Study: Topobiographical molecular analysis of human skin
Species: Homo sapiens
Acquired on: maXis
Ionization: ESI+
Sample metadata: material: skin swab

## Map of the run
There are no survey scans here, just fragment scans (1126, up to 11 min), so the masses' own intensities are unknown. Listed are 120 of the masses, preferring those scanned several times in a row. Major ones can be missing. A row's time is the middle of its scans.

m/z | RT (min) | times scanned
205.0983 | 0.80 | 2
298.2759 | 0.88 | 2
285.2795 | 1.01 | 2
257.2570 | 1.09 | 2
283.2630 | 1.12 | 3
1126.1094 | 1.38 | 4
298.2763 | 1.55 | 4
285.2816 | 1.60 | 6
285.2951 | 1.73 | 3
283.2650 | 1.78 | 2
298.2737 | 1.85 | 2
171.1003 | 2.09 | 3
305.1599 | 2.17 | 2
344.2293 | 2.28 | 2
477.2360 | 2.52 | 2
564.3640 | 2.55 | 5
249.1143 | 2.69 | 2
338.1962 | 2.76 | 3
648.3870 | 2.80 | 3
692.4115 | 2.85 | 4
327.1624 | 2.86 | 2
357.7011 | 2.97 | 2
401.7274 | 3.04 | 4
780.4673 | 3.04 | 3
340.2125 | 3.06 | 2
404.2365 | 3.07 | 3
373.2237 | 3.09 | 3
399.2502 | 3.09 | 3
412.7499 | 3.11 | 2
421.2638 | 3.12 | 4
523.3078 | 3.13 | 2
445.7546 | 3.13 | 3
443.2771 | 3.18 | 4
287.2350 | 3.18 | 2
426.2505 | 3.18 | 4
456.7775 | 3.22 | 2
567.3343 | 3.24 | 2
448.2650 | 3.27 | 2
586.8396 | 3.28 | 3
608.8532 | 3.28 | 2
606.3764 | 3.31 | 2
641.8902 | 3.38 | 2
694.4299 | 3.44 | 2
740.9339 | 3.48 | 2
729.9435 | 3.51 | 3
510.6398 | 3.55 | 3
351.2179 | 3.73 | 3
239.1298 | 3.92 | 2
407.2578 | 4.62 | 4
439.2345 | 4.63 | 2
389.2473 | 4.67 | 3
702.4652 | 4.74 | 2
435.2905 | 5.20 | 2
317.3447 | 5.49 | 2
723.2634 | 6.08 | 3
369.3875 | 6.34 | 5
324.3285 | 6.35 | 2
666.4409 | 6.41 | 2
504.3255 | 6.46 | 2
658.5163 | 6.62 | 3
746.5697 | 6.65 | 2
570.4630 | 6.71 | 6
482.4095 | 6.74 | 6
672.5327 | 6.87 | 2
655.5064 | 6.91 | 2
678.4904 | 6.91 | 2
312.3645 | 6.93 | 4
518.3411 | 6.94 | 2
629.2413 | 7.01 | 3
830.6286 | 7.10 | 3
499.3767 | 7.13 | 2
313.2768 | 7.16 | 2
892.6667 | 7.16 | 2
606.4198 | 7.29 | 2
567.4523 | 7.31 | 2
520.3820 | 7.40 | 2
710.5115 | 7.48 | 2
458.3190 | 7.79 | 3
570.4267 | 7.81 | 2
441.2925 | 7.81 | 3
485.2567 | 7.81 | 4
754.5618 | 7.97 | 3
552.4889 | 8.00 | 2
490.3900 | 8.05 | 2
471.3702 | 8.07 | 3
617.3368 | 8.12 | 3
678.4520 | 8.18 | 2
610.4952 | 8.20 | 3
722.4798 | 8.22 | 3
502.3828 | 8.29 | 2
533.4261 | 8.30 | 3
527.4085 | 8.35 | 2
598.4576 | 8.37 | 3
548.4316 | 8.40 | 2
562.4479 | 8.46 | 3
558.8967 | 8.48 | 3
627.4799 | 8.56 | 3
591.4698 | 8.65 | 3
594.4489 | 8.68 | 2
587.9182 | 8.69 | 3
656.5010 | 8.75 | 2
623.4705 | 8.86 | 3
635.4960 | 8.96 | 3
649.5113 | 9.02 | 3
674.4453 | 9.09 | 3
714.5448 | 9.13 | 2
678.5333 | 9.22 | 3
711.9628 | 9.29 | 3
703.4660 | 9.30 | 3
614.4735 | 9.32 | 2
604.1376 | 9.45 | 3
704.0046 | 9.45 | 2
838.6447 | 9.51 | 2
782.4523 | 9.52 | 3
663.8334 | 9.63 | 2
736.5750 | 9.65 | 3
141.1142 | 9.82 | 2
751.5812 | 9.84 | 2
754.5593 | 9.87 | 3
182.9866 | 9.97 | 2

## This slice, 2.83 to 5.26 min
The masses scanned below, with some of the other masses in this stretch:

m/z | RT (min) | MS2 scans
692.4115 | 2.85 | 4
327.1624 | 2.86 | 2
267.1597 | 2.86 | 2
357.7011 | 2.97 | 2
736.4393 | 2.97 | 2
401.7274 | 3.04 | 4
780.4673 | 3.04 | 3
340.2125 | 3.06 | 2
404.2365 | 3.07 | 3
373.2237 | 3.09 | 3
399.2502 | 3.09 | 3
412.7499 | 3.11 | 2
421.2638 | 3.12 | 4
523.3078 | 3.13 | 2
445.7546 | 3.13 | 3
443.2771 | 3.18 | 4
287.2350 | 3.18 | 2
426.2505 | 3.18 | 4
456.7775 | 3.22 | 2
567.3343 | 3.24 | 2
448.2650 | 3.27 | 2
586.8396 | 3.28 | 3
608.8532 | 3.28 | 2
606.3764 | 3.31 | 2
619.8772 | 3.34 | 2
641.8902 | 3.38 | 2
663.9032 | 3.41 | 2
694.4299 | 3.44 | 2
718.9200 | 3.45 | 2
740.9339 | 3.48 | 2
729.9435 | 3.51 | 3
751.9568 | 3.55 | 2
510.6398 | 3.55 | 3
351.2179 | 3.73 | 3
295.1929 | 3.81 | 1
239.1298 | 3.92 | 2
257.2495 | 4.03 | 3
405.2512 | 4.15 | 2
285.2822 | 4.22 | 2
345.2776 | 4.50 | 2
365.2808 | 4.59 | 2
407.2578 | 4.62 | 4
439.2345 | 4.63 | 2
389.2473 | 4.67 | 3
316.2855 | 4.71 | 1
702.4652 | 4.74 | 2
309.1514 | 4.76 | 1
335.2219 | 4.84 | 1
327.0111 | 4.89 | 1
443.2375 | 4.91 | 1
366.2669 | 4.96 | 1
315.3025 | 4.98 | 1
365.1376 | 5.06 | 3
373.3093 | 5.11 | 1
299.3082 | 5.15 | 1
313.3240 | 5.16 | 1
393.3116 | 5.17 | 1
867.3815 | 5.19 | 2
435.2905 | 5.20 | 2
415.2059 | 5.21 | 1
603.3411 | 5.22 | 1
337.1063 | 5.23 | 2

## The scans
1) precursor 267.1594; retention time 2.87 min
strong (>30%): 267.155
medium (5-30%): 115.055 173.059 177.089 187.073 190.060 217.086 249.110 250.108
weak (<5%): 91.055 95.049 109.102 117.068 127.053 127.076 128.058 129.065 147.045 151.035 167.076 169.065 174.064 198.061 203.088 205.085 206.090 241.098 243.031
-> Best ion formula, uncertain: C15H23O4+. A better scan would help confirm this.

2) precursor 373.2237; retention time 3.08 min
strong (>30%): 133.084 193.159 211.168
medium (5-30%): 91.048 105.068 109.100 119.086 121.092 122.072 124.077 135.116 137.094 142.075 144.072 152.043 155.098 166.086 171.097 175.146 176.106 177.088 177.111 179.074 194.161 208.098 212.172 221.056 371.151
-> Ion C19H33O7+, likely [M+H]+ of C19H32O7; structure open.
Peak formulas, by exact mass:
211.168 = C13H23O2+ loss of C6H10O5
193.159 = C13H21O+ loss of C6H12O6
177.111 = C8H17O4+ loss of C11H16O3
175.146 = C13H19+ loss of C6H14O7
137.094 = C9H13O+
135.116 = C10H15+
133.084 = C6H13O3+
119.086 = C9H11+
109.100 = C8H13+
105.068 = C8H9+

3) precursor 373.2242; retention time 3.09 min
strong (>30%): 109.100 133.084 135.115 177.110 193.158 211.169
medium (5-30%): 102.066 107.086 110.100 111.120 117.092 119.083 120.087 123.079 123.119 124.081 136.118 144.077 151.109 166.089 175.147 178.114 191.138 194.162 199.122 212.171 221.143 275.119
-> Ion C19H33O7+, likely [M+H]+ of C19H32O7; structure open. Class: Fatty Acyls.
Peak formulas, by exact mass:
211.169 = C13H23O2+ loss of C6H10O5
193.158 = C13H21O+ loss of C6H12O6
177.110 = C8H17O4+ loss of C11H16O3
175.147 = C13H19+ loss of C6H14O7
151.109 = C10H15O+
135.115 = C10H15+
133.084 = C6H13O3+
123.079 = C8H11O+
117.092 = C6H13O2+
109.100 = C8H13+
107.086 = C8H11+

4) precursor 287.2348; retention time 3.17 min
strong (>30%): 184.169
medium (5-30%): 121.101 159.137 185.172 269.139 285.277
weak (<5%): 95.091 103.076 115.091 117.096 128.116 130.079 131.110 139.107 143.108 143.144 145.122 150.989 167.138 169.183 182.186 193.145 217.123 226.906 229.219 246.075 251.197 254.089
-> Best ion formula, uncertain: C15H31N2O3+. A better scan would help confirm this.
Candidates for C15H30N2O3 [M+H]+, with the chance of each:
carboxymethyl-dimethyl-[3-(octanoylamino)propyl]azanium, CCCCCCCC(=O)NCCC[N+](C)(C)CC(=O)[O-], p=0.29
something else, p=0.71
Peak formulas, by exact mass:
184.169 = C11H22NO+ loss of C4H9NO2
159.137 = C9H19O2+ loss of C6H12N2O
121.101 = C9H13+

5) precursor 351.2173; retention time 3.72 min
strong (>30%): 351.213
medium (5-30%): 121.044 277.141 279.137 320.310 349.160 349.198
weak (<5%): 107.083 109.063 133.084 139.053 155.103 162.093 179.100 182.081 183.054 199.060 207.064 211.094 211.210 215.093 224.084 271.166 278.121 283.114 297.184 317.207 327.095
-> Best ion formula, uncertain: C18H32NaO5+. This ion alone may not settle the call.

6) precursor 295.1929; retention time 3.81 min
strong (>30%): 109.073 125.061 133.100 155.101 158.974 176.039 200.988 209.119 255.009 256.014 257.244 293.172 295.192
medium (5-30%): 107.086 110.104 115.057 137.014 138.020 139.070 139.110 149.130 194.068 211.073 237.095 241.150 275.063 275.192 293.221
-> Best ion formula, uncertain: C17H27O4+. A better scan would help confirm this. Some main peaks are unassigned, so the spectrum may be mixed.

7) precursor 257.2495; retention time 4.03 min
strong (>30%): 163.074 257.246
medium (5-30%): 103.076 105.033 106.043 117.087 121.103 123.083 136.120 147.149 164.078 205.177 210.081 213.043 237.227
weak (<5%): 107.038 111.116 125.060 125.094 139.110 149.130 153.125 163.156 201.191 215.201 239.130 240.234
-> Best ion formula, uncertain: C16H33O2+. A better scan would help confirm this. Some main peaks are unassigned, so the spectrum may be mixed.

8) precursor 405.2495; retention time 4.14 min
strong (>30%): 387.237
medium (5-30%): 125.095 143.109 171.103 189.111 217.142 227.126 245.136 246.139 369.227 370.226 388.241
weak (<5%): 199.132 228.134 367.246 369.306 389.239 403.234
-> Best ion formula, uncertain: C20H37O8+.
Peak formulas, by exact mass:
387.237 = C20H35O7+ loss of H2O
369.227 = C20H33O6+ loss of 2 H2O
245.136 = C12H21O5+ loss of C8H16O3
227.126 = C12H19O4+ loss of C8H18O4
217.142 = C11H21O4+ loss of C9H16O4
189.111 = C9H17O4+
125.095 = C8H13O+

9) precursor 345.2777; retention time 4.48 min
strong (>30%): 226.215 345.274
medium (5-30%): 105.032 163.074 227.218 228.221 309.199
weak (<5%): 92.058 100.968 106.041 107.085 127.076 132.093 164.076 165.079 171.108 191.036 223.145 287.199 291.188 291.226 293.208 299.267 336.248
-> [M+H]+ of C18H36N2O4; a weak lead is CCCCCCCCCCCC(=O)NCCN(CCO)CC(=O)O or something close to it. A better scan would help confirm this.
Peak formulas, by exact mass:
345.274 = precursor
226.215 = C14H28NO+ loss of C4H9NO3
163.074 = C10H11O2+
105.032 = C7H5O+

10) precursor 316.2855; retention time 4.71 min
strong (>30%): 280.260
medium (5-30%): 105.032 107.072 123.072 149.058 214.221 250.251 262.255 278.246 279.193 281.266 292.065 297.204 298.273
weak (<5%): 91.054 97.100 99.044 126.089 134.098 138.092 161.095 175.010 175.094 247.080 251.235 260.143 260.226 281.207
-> Best ion formula, uncertain: C18H38NO3+.
Peak formulas, by exact mass:
298.273 = C18H36NO2+ loss of H2O
280.260 = C18H34NO+ loss of 2 H2O
251.235 = C17H31O+
250.251 = C17H32N+
138.092 = C8H12NO+
126.089 = C7H12NO+
99.044 = C5H7O2+
97.100 = C7H13+
91.054 = C7H7+

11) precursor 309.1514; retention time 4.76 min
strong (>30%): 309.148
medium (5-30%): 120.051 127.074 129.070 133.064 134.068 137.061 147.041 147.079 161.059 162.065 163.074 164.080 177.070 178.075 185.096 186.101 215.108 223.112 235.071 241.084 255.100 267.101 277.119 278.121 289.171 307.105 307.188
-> Best ion formula, uncertain: C20H21O3+. A better scan would help confirm this.
Peak formulas, by exact mass:
309.148 = precursor
277.119 = C19H17O2+ loss of CH4O
267.101 = C17H15O3+ loss of C3H6
255.100 = C16H15O3+ loss of C4H6
241.084 = C15H13O3+ loss of C5H8
223.112 = C16H15O+ loss of C4H6O2
185.096 = C13H13O+ loss of C7H8O2
177.070 = C14H9+ loss of C6H12O3
163.074 = C10H11O2+ loss of C10H10O
161.059 = C10H9O2+ loss of C10H12O
147.079 = C10H11O+ loss of C10H10O2
133.064 = C9H9O+ loss of C11H12O2
129.070 = C10H9+ loss of C10H12O3
127.074 = C7H11O2+ loss of C13H10O

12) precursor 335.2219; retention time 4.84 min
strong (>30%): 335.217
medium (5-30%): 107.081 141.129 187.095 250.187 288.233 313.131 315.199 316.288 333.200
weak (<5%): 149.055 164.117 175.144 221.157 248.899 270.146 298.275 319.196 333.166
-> Best ion formula, uncertain: C20H31O4+. A better scan would help confirm this.

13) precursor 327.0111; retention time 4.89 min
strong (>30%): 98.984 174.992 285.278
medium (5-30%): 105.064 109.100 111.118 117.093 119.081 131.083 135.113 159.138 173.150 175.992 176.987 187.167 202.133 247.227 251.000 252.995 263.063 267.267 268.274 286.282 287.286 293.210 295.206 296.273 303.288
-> Best ion formula, uncertain: C9H19Cl3O4P+.

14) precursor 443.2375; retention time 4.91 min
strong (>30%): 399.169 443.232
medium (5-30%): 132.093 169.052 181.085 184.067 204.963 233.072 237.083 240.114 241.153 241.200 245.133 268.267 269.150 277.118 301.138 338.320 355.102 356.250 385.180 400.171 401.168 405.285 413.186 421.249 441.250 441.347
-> Best ion formula, uncertain: C28H31N2O3+.
Peak formulas, by exact mass:
443.232 = precursor
413.186 = C26H25N2O3+ loss of C2H6
399.169 = C25H23N2O3+ loss of C3H8
385.180 = C26H25O3+ loss of C2H6N2
277.118 = C19H17O2+ loss of C9H14N2O
269.150 = C18H21O2+ loss of C10H10N2O
245.133 = C19H17+ loss of C9H14N2O3
241.153 = C12H21N2O3+
233.072 = C15H9N2O+
181.085 = C10H13O3+

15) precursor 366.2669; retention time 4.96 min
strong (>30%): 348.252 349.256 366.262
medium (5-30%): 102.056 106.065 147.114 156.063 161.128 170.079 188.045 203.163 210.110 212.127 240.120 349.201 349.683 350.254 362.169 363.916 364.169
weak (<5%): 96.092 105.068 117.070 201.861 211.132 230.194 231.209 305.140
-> Best ion formula, uncertain: C21H36NO4+. A better scan would help confirm this.
Peak formulas, by exact mass:
366.262 = precursor
348.252 = C21H34NO3+ loss of H2O
240.120 = C12H18NO4+ loss of C9H18
231.209 = C17H27+ loss of C4H9NO4
212.127 = C11H18NO3+ loss of C10H18O
211.132 = C12H19O3+ loss of C9H17NO
210.110 = C11H16NO3+ loss of C10H20O
203.163 = C11H23O3+ loss of C10H13NO
170.079 = C8H12NO3+ loss of C13H24O
117.070 = C9H9+
106.065 = C7H8N+
105.068 = C8H9+
102.056 = C4H8NO2+

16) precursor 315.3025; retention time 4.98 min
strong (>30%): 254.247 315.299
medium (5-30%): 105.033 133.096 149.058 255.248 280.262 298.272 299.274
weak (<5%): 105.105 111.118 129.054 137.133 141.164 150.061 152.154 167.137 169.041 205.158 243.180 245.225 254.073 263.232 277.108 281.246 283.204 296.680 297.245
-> Best ion formula, uncertain: C18H39N2O2+.
Candidates for C18H38N2O2 [M+H]+, with the chance of each:
N-[2-(2-aminoethoxy)ethyl]tetradecanamide, CCCCCCCCCCCCCC(=O)NCCOCCN, p=0.13
4-amino-3-hydroxy-N-tetradecylbutanamide, CCCCCCCCCCCCCCNC(=O)CC(O)CN, p=0.05
something else, p=0.82
Peak formulas, by exact mass:
315.299 = precursor
298.272 = C18H36NO2+ loss of NH3
280.262 = C18H34NO+ loss of H2O + NH3
254.247 = C16H32NO+ loss of C2H7NO
133.096 = C5H13N2O2+ loss of C13H26

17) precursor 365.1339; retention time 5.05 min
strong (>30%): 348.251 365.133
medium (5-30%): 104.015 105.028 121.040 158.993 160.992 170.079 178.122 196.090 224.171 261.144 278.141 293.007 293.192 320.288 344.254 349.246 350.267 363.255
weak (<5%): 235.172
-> Best ion formula, uncertain: C20H22NaO5+. This ion alone may not settle the call.

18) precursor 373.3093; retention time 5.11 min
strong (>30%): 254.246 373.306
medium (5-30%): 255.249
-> [M+H]+ of C20H40N2O4; a weak lead is CCCCCCCCCCCCCC(=O)NCCN(CCO)CC(=O)O or something close to it. A better scan would help confirm this.
Peak formulas, by exact mass:
373.306 = precursor
254.246 = C16H32NO+ loss of C4H9NO3

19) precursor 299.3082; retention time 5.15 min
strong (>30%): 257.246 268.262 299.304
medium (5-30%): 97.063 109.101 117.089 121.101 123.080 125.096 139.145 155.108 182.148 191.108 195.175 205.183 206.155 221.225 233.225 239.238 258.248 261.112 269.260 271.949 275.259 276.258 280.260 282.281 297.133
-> Best ion formula, uncertain: C18H39N2O+. A better scan would help confirm this. Some main peaks are unassigned, so the spectrum may be mixed.

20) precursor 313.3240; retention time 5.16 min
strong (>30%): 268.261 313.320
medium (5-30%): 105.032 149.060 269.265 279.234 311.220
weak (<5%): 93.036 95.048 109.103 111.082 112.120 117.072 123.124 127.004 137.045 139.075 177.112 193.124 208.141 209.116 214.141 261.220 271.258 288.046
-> Best ion formula, uncertain: C19H41N2O+. A better scan would help confirm this.

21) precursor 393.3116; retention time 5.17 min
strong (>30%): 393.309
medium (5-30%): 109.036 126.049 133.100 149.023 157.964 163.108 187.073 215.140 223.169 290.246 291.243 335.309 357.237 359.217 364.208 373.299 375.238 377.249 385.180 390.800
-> Best ion formula, uncertain: C21H42N2NaO3+. This ion alone may not settle the call.

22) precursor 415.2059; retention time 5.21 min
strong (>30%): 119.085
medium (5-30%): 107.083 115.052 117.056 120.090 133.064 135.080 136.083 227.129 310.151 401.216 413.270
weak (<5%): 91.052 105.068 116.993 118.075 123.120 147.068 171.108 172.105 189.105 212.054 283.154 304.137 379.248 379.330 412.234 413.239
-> Best ion formula, uncertain: C22H32NaO6+.
Candidates for C22H32O6 [M+Na]+, with the chance of each:
CC(=O)OC1(C)C(OC(=O)C2(C)OC2C)CCC2(C)CC(=O)C(=C(C)C)CC21, p=0.14
something else, p=0.86
Peak formulas, by exact mass:
227.129 = C12H19O4+ loss of C10H13NaO2
135.080 = C9H11O+
133.064 = C9H9O+
119.085 = C9H11+

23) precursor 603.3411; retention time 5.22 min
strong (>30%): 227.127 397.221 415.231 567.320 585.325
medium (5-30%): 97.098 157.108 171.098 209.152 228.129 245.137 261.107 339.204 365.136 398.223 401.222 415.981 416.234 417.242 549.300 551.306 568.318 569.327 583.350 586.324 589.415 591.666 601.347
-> Best ion formula, uncertain: C30H51O12+.
Peak formulas, by exact mass:
585.325 = C30H49O11+ loss of H2O
567.320 = C30H47O10+ loss of 2 H2O
551.306 = C26H47O12+ loss of C4H4
549.300 = C30H45O9+ loss of 3 H2O
417.242 = C21H37O8+ loss of C9H14O4
415.231 = C21H35O8+ loss of C9H16O4
397.221 = C21H33O7+
245.137 = C12H21O5+
227.127 = C12H19O4+
209.152 = C13H21O2+

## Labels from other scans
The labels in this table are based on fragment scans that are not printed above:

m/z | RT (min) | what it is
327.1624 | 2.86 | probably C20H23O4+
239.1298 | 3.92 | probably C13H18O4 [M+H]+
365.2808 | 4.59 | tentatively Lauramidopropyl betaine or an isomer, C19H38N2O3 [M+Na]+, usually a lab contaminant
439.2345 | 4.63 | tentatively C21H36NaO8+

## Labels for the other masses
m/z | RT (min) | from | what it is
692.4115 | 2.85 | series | likely an ethoxylated polymer, in a series with steps of C2H4O
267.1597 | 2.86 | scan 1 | tentatively C15H23O4+
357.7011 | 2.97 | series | likely an ethoxylated polymer, in a series with steps of C2H4O
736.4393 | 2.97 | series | likely an ethoxylated polymer, in a series with steps of C2H4O
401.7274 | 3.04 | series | likely an ethoxylated polymer, in a series with steps of C2H4O
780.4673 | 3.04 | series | likely an ethoxylated polymer, in a series with steps of C2H4O
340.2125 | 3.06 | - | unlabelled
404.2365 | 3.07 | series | likely an ethoxylated polymer, in a series with steps of C2H4O
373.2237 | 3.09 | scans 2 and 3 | probably C19H32O7 [M+H]+
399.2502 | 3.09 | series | likely an ethoxylated polymer, in a series with steps of C2H4O
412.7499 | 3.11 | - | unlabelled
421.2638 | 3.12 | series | likely an ethoxylated polymer, in a series with steps of C2H4O
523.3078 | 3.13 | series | likely an ethoxylated polymer, in a series with steps of C2H4O
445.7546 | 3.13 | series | likely an ethoxylated polymer, in a series with steps of C2H4O
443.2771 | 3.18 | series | likely an ethoxylated polymer, in a series with steps of C2H4O
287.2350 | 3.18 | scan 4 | tentatively C15H31N2O3+
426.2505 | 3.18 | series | likely an ethoxylated polymer, in a series with steps of C2H4O
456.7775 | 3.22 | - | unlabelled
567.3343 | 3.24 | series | likely an ethoxylated polymer, in a series with steps of C2H4O
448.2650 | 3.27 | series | likely an ethoxylated polymer, in a series with steps of C2H4O
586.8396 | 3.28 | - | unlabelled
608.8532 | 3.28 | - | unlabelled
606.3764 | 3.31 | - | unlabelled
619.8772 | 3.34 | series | likely an ethoxylated polymer, in a series with steps of C2H4O
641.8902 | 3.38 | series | likely an ethoxylated polymer, in a series with steps of C2H4O
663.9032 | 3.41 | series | likely an ethoxylated polymer, in a series with steps of C2H4O
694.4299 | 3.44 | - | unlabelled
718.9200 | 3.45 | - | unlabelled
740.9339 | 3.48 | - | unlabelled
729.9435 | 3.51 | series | likely an ethoxylated polymer, in a series with steps of C2H4O
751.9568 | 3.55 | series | likely an ethoxylated polymer, in a series with steps of C2H4O
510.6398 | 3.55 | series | likely an ethoxylated polymer, in a series with steps of C2H4O
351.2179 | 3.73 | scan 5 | tentatively C18H32NaO5+
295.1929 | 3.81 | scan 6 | tentatively C17H27O4+ (the spectrum may be mixed)
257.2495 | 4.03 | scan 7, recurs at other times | tentatively C16H33O2+ (the spectrum may be mixed) (perhaps background, or a peak's tail)
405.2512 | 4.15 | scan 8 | tentatively C20H37O8+
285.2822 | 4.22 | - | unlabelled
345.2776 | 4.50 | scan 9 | tentatively CCCCCCCCCCCC(=O)NCCN(CCO)CC(=O)O or an isomer, C18H36N2O4 [M+H]+, usually a lab contaminant
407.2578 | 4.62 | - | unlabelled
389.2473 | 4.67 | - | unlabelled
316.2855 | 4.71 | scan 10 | tentatively C18H38NO3+
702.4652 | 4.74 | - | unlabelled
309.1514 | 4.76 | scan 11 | tentatively C20H21O3+
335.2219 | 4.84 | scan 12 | tentatively C20H31O4+
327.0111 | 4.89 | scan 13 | tentatively C9H19Cl3O4P+
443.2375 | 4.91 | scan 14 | tentatively C28H31N2O3+
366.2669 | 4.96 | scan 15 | tentatively C21H36NO4+
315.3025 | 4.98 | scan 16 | tentatively C18H39N2O2+
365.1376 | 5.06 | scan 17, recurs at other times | tentatively C20H22NaO5+ (perhaps background, or a peak's tail)
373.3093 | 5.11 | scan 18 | tentatively CCCCCCCCCCCCCC(=O)NCCN(CCO)CC(=O)O or an isomer, C20H40N2O4 [M+H]+, usually a lab contaminant
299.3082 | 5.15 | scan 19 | tentatively C18H39N2O+ (the spectrum may be mixed)
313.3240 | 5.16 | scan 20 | tentatively C19H41N2O+
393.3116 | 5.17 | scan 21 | tentatively C21H42N2NaO3+
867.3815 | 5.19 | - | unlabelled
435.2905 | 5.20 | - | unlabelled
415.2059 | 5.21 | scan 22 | tentatively C22H32NaO6+
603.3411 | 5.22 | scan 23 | tentatively C30H51O12+
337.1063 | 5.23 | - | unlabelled